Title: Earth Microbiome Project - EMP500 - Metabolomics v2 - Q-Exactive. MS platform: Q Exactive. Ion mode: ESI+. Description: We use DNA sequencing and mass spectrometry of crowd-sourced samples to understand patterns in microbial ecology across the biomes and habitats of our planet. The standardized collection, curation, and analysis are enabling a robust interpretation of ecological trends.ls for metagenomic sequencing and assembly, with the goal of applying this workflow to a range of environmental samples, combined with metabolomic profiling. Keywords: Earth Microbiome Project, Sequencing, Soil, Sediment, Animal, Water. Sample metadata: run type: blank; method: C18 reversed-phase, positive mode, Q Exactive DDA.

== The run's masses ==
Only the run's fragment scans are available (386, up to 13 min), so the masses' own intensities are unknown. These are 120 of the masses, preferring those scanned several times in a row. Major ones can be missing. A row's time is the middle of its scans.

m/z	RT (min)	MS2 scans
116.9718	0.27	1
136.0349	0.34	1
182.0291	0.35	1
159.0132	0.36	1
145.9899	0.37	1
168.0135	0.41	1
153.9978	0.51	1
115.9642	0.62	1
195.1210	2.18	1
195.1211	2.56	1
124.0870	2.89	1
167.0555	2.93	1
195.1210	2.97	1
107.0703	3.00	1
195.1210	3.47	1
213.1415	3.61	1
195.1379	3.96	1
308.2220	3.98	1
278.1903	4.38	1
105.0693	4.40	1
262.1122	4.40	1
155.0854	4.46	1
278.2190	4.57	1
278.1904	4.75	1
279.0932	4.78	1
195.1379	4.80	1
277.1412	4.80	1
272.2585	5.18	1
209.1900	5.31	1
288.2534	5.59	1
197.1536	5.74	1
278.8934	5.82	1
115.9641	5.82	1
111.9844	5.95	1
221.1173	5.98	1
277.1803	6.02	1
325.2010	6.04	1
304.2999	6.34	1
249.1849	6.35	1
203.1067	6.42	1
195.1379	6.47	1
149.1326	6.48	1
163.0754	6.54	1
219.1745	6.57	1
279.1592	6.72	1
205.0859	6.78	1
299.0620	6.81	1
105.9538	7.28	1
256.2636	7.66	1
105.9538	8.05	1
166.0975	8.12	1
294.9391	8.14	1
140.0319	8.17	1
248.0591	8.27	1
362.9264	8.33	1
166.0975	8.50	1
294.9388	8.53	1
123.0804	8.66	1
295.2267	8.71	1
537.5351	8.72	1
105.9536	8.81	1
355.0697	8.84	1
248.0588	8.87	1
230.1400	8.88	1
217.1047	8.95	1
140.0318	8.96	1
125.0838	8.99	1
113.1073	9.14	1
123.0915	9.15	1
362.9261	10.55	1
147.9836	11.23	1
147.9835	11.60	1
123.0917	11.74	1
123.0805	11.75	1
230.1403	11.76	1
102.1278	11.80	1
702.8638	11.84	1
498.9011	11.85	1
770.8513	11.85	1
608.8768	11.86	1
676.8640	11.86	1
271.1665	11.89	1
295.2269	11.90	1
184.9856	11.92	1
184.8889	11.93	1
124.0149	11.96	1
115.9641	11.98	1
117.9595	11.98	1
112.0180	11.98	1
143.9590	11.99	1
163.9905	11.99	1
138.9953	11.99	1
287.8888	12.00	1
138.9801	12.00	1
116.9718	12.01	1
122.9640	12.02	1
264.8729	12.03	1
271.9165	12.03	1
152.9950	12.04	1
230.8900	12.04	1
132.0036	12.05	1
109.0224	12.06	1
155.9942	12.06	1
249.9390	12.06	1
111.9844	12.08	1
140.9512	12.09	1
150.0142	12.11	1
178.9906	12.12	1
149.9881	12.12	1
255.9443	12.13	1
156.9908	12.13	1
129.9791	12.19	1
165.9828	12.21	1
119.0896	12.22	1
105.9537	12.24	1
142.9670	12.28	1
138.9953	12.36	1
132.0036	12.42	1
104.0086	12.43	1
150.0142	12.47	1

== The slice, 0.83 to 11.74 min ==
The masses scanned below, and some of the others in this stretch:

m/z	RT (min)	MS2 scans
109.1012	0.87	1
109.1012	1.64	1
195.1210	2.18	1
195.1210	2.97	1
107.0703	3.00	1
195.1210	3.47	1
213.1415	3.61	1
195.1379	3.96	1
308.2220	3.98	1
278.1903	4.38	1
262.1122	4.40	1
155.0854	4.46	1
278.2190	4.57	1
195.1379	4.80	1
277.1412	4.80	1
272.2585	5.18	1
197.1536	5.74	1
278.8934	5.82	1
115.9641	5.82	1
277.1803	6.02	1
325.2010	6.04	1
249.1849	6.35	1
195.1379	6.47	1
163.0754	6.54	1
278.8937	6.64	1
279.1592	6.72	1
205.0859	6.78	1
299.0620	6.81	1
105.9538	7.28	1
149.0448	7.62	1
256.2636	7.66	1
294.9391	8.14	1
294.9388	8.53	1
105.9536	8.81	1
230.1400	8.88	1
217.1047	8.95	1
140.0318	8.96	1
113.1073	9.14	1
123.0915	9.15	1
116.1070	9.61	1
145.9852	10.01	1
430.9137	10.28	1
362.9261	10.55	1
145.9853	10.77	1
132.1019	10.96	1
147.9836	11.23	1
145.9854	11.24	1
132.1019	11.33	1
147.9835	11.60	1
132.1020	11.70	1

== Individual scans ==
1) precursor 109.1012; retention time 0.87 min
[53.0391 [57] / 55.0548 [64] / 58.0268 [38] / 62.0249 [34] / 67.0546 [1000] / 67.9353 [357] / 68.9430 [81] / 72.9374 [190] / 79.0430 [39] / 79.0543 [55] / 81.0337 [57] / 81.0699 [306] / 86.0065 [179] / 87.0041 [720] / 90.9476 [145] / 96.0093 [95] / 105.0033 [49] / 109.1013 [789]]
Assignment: Ion formula C8H13+; adduct and structure open.

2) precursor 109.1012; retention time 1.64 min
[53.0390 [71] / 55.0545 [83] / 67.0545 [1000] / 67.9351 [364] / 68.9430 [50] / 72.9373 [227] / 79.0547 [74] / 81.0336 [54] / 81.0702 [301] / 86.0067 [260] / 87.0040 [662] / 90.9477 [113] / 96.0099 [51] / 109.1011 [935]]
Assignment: Ion formula C8H13+; adduct and structure open.

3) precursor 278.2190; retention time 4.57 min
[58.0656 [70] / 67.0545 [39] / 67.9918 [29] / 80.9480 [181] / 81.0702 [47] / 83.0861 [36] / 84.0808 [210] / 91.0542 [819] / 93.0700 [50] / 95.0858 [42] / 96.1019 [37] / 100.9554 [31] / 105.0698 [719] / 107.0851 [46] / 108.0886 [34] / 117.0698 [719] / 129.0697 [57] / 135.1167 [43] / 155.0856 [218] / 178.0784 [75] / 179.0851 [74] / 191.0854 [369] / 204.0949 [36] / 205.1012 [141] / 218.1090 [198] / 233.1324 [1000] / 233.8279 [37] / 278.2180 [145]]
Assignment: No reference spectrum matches. Formula: undetermined. Low-mass fragments fit 84.0808 C5H10N+.

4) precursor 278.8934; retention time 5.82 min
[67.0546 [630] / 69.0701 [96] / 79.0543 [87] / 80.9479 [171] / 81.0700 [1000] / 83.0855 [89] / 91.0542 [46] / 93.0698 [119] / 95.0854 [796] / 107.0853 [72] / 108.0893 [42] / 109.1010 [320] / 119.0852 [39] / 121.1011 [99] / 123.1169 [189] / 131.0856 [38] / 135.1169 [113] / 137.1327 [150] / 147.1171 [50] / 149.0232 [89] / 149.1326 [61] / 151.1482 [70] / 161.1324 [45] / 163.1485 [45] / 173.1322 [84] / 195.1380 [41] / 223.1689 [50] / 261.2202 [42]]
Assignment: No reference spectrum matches. Formula: undetermined. Low-mass fragments fit 69.0701 C5H9+, 67.0546 C5H7+.

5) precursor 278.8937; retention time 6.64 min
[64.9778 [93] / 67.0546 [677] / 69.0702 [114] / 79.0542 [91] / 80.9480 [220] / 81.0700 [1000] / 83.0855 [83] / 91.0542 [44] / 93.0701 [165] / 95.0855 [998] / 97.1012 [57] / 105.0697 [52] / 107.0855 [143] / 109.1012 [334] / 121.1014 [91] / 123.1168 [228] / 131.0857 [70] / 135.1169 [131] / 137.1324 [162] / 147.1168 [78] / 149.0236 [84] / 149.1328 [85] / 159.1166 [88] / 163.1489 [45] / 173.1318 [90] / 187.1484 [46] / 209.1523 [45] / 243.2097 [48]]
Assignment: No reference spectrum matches. Formula: undetermined. Low-mass fragments fit 69.0702 C5H9+, 67.0546 C5H7+.

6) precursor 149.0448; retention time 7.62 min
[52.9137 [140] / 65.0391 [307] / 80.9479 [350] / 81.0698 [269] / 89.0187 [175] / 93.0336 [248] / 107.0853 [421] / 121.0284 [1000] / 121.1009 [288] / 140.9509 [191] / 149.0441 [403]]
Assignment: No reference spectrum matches. Formula: undetermined.

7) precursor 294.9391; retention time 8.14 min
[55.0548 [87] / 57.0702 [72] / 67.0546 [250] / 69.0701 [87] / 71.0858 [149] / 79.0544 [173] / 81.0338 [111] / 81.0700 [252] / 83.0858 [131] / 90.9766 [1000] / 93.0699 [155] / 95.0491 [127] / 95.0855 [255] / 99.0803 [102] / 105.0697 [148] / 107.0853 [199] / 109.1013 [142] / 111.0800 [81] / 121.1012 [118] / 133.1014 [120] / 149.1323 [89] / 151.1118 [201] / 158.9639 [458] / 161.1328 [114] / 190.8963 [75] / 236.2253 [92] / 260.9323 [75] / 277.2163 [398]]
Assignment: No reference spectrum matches. Formula: undetermined. Low-mass fragments fit 93.0699 C7H9+, 81.0700 C6H9+, 79.0544 C6H7+, 71.0858 C5H11+, 67.0546 C5H7+.

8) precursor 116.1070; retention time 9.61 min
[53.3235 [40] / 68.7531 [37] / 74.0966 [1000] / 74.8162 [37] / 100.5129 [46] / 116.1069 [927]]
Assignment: Ion formula C6H14NO+; adduct and structure open. A better scan would help confirm this. Estimated probability 0.97.

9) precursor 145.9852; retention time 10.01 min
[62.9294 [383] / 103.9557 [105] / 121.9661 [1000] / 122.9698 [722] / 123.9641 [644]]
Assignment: Reads as inorganic or metal-containing ion. Estimated probability 0.80.

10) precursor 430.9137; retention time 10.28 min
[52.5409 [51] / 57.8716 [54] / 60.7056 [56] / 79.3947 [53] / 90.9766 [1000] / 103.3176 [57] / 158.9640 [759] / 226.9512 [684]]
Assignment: Reads as salt cluster ion. Estimated probability 0.84.

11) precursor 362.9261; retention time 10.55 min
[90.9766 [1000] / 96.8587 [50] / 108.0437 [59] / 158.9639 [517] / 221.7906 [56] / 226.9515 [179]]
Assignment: Reads as salt cluster ion. Estimated probability 0.80.

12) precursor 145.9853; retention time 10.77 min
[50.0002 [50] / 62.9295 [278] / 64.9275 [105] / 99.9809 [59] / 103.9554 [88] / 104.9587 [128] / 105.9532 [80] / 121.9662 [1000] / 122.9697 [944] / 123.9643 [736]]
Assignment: Reads as inorganic or metal-containing ion. Estimated probability 0.80.

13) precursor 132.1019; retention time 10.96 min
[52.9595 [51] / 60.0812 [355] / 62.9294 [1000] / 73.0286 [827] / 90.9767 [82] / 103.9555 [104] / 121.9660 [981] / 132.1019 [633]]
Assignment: Ion C6H14NO2+, likely [M]+ of C6H14NO2; structure open. Some main peaks are unassigned, so the spectrum may be mixed.

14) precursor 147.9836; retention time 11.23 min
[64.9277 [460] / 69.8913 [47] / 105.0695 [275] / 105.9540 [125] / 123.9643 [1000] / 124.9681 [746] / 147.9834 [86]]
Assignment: Reads as inorganic or metal-containing ion. Estimated probability 0.80.

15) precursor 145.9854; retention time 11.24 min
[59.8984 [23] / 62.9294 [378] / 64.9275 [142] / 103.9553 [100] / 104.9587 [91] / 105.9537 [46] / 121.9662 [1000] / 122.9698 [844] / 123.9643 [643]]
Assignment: Reads as inorganic or metal-containing ion. Estimated probability 0.80.

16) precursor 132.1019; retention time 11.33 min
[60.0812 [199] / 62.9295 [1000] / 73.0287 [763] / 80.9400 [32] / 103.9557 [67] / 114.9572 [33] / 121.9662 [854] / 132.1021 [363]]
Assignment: Ion C6H14NO2+, likely [M]+ of C6H14NO2; structure open. Some main peaks are unassigned, so the spectrum may be mixed.

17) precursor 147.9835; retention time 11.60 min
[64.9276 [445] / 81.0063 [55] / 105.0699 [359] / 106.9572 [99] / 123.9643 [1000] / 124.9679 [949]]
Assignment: Reads as inorganic or metal-containing ion. Estimated probability 0.80.

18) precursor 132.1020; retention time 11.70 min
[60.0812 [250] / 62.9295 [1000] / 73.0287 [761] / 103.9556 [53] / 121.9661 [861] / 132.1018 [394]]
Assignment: Assigned product ions: 73.0287 C3H5O2+, 60.0812 C3H10N+. Ion C6H14NO2+, likely [M]+ of C6H14NO2; structure open. Some main peaks are unassigned, so the spectrum may be mixed.

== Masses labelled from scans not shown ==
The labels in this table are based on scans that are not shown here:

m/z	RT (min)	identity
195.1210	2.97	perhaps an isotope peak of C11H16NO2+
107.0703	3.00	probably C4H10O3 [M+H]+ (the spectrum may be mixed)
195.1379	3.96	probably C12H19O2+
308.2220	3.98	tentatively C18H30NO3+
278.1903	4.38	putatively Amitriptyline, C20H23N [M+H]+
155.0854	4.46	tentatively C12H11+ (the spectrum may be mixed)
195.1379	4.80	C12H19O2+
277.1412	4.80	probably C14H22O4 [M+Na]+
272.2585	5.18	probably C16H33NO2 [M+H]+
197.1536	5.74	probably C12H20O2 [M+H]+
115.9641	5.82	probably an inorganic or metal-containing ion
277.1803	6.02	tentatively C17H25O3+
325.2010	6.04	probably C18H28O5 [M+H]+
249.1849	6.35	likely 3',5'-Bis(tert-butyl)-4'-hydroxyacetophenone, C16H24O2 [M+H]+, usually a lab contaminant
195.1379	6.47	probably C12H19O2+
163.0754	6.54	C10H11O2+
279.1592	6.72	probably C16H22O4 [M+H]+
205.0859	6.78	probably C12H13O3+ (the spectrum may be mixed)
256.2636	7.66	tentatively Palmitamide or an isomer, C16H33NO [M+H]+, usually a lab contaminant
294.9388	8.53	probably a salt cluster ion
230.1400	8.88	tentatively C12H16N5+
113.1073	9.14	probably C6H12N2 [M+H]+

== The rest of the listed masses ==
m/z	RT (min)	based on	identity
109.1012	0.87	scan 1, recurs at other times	probably C8H13+ (perhaps background, or a peak's tail)
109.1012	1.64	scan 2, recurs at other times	probably C8H13+ (perhaps background, or a peak's tail)
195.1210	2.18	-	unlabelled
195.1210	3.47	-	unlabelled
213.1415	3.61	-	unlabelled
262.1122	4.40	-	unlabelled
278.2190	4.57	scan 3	unlabelled
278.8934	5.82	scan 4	unlabelled
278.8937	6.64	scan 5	unlabelled
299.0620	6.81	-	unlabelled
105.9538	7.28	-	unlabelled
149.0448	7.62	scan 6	unlabelled
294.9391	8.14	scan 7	unlabelled
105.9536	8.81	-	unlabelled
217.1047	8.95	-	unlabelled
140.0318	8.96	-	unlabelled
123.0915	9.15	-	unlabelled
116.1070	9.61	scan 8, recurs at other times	probably C6H14NO+ (perhaps background, or a peak's tail)
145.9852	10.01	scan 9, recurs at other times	probably an inorganic or metal-containing ion (perhaps background, or a peak's tail)
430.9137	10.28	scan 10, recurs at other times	probably a salt cluster ion (perhaps background, or a peak's tail)
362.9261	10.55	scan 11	probably a salt cluster ion
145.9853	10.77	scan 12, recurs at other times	probably an inorganic or metal-containing ion (perhaps background, or a peak's tail)
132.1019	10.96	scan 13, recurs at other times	probably C6H14NO2 [M]+ (the spectrum may be mixed) (perhaps background, or a peak's tail)
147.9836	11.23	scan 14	probably an inorganic or metal-containing ion
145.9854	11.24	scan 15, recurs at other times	probably an inorganic or metal-containing ion (perhaps background, or a peak's tail)
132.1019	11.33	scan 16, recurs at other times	probably C6H14NO2 [M]+ (the spectrum may be mixed) (perhaps background, or a peak's tail)
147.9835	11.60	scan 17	probably an inorganic or metal-containing ion
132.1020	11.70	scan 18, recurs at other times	probably C6H14NO2 [M]+ (the spectrum may be mixed) (perhaps background, or a peak's tail)